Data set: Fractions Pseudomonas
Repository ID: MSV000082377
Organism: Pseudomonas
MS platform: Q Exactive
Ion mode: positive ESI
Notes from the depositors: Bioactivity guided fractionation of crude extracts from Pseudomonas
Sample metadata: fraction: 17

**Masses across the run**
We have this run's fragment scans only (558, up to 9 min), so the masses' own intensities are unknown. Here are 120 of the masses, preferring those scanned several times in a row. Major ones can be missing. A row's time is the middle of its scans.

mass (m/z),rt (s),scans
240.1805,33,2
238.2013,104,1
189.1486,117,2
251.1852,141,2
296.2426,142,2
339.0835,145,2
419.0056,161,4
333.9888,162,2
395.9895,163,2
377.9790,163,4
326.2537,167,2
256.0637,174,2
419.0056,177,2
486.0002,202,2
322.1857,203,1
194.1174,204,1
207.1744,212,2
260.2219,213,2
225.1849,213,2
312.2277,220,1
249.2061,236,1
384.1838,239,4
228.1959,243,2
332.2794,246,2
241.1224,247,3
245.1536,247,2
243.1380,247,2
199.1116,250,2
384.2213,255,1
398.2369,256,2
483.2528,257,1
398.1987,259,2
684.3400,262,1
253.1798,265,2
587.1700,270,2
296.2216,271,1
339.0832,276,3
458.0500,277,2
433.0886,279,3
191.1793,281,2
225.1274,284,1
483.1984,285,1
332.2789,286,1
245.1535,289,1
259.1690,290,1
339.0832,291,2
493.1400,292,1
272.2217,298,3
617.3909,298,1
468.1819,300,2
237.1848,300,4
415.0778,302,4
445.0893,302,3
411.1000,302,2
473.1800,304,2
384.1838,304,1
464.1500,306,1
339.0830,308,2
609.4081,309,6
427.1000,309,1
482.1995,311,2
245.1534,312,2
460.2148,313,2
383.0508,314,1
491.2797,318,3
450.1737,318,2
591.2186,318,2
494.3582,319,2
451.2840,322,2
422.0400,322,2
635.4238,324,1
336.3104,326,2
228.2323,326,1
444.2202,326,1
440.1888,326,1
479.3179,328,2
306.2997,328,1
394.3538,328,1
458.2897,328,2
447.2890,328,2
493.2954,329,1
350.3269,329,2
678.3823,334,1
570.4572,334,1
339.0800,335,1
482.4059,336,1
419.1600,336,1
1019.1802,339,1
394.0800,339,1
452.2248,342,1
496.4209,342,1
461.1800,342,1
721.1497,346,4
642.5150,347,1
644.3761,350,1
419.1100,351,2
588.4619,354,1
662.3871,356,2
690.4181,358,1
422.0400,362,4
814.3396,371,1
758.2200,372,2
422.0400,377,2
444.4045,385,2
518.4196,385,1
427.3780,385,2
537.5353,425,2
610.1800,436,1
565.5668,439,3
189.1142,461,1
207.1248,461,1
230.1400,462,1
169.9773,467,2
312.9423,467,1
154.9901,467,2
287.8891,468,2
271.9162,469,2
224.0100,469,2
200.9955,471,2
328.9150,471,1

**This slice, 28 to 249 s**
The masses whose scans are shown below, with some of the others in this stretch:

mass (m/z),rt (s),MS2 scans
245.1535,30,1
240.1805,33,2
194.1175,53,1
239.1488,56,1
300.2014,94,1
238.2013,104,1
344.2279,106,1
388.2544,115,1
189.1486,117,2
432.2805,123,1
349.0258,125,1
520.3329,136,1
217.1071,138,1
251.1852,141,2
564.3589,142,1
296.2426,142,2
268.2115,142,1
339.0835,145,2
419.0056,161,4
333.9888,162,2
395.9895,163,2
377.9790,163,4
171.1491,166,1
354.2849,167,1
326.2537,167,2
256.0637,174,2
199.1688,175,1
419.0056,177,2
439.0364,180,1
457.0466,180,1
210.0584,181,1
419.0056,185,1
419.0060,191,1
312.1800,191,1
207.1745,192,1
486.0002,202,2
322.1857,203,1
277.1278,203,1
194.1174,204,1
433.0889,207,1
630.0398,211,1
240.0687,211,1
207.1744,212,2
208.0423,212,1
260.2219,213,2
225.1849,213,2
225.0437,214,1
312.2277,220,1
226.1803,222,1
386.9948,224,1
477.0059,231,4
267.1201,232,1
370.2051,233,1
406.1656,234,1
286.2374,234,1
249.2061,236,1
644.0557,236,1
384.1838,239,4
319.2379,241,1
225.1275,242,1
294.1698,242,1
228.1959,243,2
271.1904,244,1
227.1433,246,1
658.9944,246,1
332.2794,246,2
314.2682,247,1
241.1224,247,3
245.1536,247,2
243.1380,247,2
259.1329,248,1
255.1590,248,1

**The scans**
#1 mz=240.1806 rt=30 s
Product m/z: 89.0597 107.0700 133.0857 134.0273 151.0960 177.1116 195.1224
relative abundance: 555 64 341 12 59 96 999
Assigned product ions: 195.1224 C8H19O5+, 89.0597 C4H9O2+. Likely 3,6,9,12-Tetraoxatetradecan-1-ol, CCOCCOCCOCCOCCO (C10H22O5, [M+NH4]+). (p = 0.73). Likely class: Organooxygen compounds.
Structure candidates for C10H22O5 [M+NH4]+, most likely first: 3,6,9,12-Tetraoxatetradecan-1-ol, CCOCCOCCOCCOCCO (73%); something else (27%)

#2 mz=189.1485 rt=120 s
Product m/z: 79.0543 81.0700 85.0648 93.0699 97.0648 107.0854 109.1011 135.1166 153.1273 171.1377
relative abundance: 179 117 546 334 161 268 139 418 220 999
Assigned ions: 171.1377 C10H19O2+, 135.1166 C10H15+, 85.0648 C5H9O+. The ion is C10H21O3+. (p = 1.00)

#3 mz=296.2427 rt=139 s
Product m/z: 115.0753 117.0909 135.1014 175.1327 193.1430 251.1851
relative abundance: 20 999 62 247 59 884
Peaks explained: 251.1851 C12H27O5+, 193.1430 C9H21O4+, 135.1014 C6H15O3+, 117.0909 C6H13O2+. Tentatively CCOCC(C)OCC(C)OCC(C)OCC(C)O (C14H30O5, [M+NH4]+). (p = 0.53). Likely class: Organooxygen compounds.
Structure candidates for C14H30O5 [M+NH4]+, most likely first: CCOCC(C)OCC(C)OCC(C)OCC(C)O (53%); 2-[2-[2-(2-ethoxypropoxy)propoxy]propoxy]propan-1-ol, CCOC(C)COC(C)COC(C)COC(C)CO (6%); something else (41%)

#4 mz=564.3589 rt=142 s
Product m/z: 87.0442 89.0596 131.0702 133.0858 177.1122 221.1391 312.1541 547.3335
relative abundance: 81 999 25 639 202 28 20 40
Assigned ions: 177.1122 C8H17O4+, 133.0858 C6H13O3+, 89.0596 C4H9O2+. Putatively dodecaethylene glycol (C24H50O13, [M+NH4]+): OCCOCCOCCOCCOCCOCCOCCOCCOCCOCCOCCOCCO. (Organooxygen compounds)

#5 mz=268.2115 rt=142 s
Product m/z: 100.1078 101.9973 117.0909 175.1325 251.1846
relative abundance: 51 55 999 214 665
Assigned ions: 251.1846 C12H27O5+, 175.1325 C9H19O3+, 117.0909 C6H13O2+. C12H30NO5+; most likely C12H26O5 as [M+NH4]+. No structure assigned. (p = 0.98). Likely class: Organooxygen compounds.
Structure candidates for C12H26O5 [M+NH4]+, most likely first: 3-[3-[3-(3-hydroxypropoxy)propoxy]propoxy]propan-1-ol, OCCCOCCCOCCCOCCCO (22%); CC(O)COCC(C)OC(C)COCC(C)O (10%); CC(O)COC(C)COCC(C)OCC(C)O (3%); something else (65%)

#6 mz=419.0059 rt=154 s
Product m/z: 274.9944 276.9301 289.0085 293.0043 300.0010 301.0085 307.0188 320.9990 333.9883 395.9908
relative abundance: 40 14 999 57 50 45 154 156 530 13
Likely iron adduct ion: FeC17H15O9+. (p = 0.53)

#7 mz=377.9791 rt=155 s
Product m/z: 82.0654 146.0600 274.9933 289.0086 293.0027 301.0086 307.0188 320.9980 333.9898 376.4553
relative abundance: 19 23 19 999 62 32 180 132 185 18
Ranked ion formulas (unconfirmed): C16H13BrNO3S+ 0.11. Mass differences fit CO2 to 333.9898.

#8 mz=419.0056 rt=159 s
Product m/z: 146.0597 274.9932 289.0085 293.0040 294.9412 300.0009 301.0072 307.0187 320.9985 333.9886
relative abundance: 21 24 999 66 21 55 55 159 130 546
Likely iron adduct ion: FeC17H15O9+. (p = 0.53)

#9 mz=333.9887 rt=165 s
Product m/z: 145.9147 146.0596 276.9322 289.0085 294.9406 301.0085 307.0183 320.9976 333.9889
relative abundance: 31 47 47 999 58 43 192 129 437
Ranked ion formulas (unconfirmed): C15H13BrNOS+ 0.12.

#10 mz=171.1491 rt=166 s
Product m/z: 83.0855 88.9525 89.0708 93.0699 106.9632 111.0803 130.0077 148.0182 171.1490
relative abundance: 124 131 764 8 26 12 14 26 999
Assigned product ions: 89.0708 C3H9N2O+, 83.0855 C6H11+. C9H19N2O+; most likely C9H18N2O as [M+H]+. No structure assigned. (p = 0.93).
Structure candidates for C9H18N2O [M+H]+, most likely first: 2-amino-N-cyclohexylpropanamide, CC(N)C(=O)NC1CCCCC1 (8%); 2-(methylamino)-N-(1-methylcyclopentyl)acetamide, CNCC(=O)NC1(C)CCCC1 (4%); 1-Cyclohexyl-3-ethylurea, CCNC(=O)NC1CCCCC1 (4%); something else (84%)

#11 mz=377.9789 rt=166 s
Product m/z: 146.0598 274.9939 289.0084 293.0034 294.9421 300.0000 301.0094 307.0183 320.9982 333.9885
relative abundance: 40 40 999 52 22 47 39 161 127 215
Ranked ion formulas (unconfirmed): C16H13BrNO3S+ 0.27. Mass differences fit CO2 to 333.9885.

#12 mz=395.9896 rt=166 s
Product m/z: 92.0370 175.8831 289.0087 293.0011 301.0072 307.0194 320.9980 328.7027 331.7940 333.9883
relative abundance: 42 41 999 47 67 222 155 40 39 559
No annotation.

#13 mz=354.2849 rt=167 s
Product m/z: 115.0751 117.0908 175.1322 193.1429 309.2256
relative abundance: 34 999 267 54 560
Assigned ions: 309.2256 C15H33O6+, 193.1429 C9H21O4+, 175.1322 C9H19O3+, 117.0908 C6H13O2+. C17H40NO6+; most likely C17H36O6 as [M+NH4]+. No structure assigned. (p = 0.98). Likely class: Organooxygen compounds.
Structure candidates for C17H36O6 [M+NH4]+, most likely first: CCOCC(C)OCC(C)OCC(C)OCC(C)OCC(C)O (43%); CCOC(C)COC(C)COC(C)COC(C)COC(C)CO (11%); CCOCCCOCCCOCCCOCCCOCCCO (in silico) (3%); something else (43%)

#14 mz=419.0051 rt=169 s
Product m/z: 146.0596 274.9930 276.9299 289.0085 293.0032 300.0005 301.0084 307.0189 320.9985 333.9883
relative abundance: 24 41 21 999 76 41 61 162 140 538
Likely iron adduct ion: FeC17H15O9+. (p = 0.53)

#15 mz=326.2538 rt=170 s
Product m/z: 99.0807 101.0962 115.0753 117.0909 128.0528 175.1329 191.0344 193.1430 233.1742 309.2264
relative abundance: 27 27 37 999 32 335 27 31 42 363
Assigned product ions: 309.2264 C15H33O6+, 117.0909 C6H13O2+. [M+NH4]+ of C15H32O6; a weak lead is PPG (5), CC(O)COC(C)COC(C)COC(C)COC(C)CO or something close to it. (p = 0.57). Likely class: Organooxygen compounds.
Structure candidates for C15H32O6 [M+NH4]+, most likely first: PPG (5), CC(O)COC(C)COC(C)COC(C)COC(C)CO (33%); OCCCOCCCOCCCOCCCOCCCO (22%); CC(O)COCC(C)OCC(C)OCC(C)OCC(C)O (in silico) (6%); CC(O)COC(C)COCC(C)OCC(C)OCC(C)O (4%); CC(O)COCC(C)OC(C)COCC(C)OC(C)CO (3%); something else (32%)

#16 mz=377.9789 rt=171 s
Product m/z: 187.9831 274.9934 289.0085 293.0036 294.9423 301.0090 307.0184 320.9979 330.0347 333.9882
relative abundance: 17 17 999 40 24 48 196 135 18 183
Ranked ion formulas (unconfirmed): C16H13BrNO3S+ 0.08. Mass differences fit CO2 to 333.9882.

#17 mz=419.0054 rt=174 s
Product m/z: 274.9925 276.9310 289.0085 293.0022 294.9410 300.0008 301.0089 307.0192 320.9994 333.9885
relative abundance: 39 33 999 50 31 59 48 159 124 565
Likely iron adduct ion: FeC17H15O9+. (p = 0.53)

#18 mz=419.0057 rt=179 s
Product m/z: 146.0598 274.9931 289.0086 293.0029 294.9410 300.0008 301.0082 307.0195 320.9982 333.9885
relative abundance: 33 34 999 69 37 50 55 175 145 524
Likely iron adduct ion: FeC17H15O9+. (p = 0.53)

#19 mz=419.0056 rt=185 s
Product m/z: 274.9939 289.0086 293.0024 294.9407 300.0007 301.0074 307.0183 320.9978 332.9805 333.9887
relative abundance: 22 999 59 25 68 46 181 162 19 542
Likely iron adduct ion: FeC17H15O9+. (p = 0.53)

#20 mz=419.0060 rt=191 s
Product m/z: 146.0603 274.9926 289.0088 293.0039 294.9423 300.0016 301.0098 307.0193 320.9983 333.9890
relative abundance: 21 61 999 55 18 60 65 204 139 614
Likely iron adduct ion: FeC17H15O9+. (p = 0.53)

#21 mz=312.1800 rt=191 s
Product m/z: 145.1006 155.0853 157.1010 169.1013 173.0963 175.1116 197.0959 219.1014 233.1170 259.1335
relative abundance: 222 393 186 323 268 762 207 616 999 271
Fragment formulas: 233.1170 C14H17O3+, 219.1014 C13H15O3+, 175.1116 C12H15O+. C16H26NO5+; most likely C16H22O5 as [M+NH4]+. No structure assigned. (p = 0.92)

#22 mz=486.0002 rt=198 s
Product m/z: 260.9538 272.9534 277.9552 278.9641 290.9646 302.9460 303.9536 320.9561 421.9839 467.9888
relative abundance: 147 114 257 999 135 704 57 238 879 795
Likely inorganic or metal-containing ion. (p = 0.80)

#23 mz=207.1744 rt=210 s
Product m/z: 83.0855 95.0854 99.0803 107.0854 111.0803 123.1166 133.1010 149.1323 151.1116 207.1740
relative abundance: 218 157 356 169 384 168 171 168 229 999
Assigned ions: 151.1116 C10H15O+, 111.0803 C7H11O+, 99.0803 C6H11O+. The ion is C14H23O+. (p = 1.00)

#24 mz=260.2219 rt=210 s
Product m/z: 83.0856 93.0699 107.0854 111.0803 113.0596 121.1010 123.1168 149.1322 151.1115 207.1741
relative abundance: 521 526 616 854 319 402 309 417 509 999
Peaks explained: 207.1741 C14H23O+, 111.0803 C7H11O+. C14H30NO3+; most likely C14H26O3 as [M+NH4]+. No structure assigned. (p = 0.85)

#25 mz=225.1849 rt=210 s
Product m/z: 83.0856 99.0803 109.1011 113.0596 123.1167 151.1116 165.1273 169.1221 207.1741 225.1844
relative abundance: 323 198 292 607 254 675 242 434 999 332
Comes out with scan 24, and the two masses fit one molecule, C14H26O3, as [M+NH4]+ there and [M+H-H2O]+ here. So this ion is probably C14H25O2+.

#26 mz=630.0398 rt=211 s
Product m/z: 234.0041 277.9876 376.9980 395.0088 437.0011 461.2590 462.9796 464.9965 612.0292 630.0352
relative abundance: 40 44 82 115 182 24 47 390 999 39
Ranked ion formulas (unconfirmed): C23H20NO18S+ 0.43. Mass differences fit H2O to 612.0292.

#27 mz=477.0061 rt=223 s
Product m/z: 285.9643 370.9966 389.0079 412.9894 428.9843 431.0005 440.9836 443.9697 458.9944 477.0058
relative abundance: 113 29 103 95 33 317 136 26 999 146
Ranked ion formulas (unconfirmed): C19H13N2O9S2+ 0.08. Mass differences fit H2O to 458.9944, 2 H2O to 440.9836, CH2O2 to 431.0005.

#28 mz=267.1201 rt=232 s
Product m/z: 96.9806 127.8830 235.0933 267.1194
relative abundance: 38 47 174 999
Tentative composition C12H20NaO5+. (p = 0.89)

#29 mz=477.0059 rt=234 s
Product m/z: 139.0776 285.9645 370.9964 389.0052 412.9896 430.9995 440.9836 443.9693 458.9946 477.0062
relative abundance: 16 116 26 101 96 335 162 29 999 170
Ranked ion formulas (unconfirmed): C19H13N2O9S2+ 0.14. Mass differences fit H2O to 458.9946, 2 H2O to 440.9836, CH2O2 to 430.9995.

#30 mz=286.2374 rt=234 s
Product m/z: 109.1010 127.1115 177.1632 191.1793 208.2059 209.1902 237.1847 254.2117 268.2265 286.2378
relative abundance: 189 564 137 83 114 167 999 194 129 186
Fragments: 237.1847 C15H25O2+, 127.1115 C8H15O+. The ion is C16H32NO3+. (p = 0.94)

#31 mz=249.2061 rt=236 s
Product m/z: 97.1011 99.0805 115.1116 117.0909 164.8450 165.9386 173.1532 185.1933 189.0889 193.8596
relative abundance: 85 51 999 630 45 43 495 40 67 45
Peaks explained: 173.1532 C10H21O2+, 117.0909 C6H13O2+, 115.1116 C7H15O+. C13H29O4+; most likely C13H28O4 as [M+H]+. No structure assigned. (p = 0.97) Likely class: Organooxygen compounds.

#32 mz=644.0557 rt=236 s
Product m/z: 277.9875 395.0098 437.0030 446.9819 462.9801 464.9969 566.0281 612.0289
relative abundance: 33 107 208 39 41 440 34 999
Ranked ion formulas (unconfirmed): C18H23NNaO23+ 0.18. Mass differences fit CH4O to 612.0289.

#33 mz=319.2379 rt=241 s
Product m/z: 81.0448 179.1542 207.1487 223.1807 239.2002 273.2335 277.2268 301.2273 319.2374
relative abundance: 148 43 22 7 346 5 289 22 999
Assigned product ions: 277.2268 C17H29N2O+, 239.2002 C15H27O2+. Tentative composition C19H31N2O2+. (p = 0.84) Likely class: Organooxygen compounds.

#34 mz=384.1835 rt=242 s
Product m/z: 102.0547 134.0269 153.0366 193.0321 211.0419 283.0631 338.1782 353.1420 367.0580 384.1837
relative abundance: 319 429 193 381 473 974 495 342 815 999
Peaks explained: 338.1782 C18H28NO3S+, 283.0631 C13H15O5S+, 211.0419 C10H11O3S+. Tentative composition C19H30NO5S+. (p = 0.65)

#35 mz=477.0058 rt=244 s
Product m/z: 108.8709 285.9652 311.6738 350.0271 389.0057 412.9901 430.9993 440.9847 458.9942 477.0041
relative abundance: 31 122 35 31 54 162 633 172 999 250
Mass differences fit H2O to 458.9942, 2 H2O to 440.9847, CH2O2 to 430.9993, CH2O2 + H2O to 412.9901.

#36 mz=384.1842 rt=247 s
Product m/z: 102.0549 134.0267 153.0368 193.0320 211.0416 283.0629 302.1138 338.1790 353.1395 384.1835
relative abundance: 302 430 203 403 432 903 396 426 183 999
Assigned ions: 338.1790 C18H28NO3S+, 283.0629 C13H15O5S+, 211.0416 C10H11O3S+, 193.0320 C10H9O2S+, 134.0267 C4H8NO2S+, 102.0549 C4H8NO2+. Tentative composition C19H30NO5S+. (p = 0.65)

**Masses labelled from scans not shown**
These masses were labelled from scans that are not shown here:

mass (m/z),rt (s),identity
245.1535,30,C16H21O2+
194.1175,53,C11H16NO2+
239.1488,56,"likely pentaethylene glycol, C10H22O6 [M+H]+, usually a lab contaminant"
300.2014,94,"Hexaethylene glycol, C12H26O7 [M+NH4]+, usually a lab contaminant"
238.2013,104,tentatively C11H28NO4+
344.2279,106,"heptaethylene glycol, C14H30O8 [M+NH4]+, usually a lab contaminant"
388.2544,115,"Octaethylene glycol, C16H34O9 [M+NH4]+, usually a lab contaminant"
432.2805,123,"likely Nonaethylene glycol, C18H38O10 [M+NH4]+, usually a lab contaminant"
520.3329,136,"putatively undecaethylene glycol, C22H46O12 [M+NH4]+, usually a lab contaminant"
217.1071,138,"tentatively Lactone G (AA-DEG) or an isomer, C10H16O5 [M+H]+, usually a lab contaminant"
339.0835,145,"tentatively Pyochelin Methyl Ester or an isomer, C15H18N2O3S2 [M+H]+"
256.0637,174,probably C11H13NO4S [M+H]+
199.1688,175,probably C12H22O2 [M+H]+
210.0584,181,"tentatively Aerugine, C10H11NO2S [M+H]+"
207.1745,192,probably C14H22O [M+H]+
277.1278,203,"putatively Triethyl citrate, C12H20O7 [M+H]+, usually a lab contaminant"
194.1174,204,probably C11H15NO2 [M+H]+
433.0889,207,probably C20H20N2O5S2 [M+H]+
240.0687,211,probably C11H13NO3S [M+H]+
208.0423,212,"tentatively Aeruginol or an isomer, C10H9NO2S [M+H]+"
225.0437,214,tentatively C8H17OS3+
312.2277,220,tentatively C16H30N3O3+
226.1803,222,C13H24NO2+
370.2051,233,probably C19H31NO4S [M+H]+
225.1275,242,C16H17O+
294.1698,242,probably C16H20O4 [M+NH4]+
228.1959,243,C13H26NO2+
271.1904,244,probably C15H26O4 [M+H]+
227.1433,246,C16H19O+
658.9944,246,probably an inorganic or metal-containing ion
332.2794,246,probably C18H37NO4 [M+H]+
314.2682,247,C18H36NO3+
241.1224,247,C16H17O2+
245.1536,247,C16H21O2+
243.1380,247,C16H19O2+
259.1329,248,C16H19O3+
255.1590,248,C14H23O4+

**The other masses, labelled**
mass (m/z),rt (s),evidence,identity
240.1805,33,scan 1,"likely 3,6,9,12-Tetraoxatetradecan-1-ol, C10H22O5 [M+NH4]+, usually a lab contaminant"
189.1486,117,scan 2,C10H21O3+
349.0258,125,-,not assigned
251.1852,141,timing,probably [M+H]+ of the molecule that gives 268.2115 (C12H26O5)
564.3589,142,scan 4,"putatively dodecaethylene glycol, C24H50O13 [M+NH4]+, usually a lab contaminant"
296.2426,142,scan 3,"tentatively CCOCC(C)OCC(C)OCC(C)OCC(C)O, C14H30O5 [M+NH4]+, usually a lab contaminant"
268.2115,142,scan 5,probably C12H26O5 [M+NH4]+
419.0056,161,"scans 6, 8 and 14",probably an iron adduct ion
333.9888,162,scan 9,not assigned
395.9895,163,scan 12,not assigned
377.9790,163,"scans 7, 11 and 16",not assigned
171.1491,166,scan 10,probably C9H18N2O [M+H]+
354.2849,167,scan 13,probably C17H36O6 [M+NH4]+
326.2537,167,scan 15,"tentatively PPG (5) or an isomer, C15H32O6 [M+NH4]+, usually a lab contaminant"
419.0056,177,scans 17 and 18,probably an iron adduct ion
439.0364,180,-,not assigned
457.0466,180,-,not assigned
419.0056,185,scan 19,probably an iron adduct ion
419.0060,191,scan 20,probably an iron adduct ion
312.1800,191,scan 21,probably C16H22O5 [M+NH4]+
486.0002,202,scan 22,probably an inorganic or metal-containing ion
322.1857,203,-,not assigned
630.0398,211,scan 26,not assigned
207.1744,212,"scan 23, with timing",probably [M+H-H2O]+ of the molecule that gives 225.1849 (C14H24O2)
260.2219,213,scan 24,probably C14H26O3 [M+NH4]+
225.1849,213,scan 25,probably C14H24O2 [M+H]+
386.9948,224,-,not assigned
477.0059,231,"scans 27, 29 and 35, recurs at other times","not assigned (perhaps background, or a peak's tail)"
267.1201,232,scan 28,tentatively C12H20NaO5+
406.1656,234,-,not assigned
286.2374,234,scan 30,C16H32NO3+
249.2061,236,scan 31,probably C13H28O4 [M+H]+
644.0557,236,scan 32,not assigned
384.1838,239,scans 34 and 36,tentatively C19H30NO5S+
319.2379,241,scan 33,tentatively C19H31N2O2+

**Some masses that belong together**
- At 142 s, 2 masses probably come from one molecule, C12H26O5: 268.2115 [M+NH4]+ and 251.1852 [M+H]+.
- At 213 s, 2 masses probably come from one molecule, C14H24O2: 225.1849 [M+H]+ and 207.1744 [M+H-H2O]+.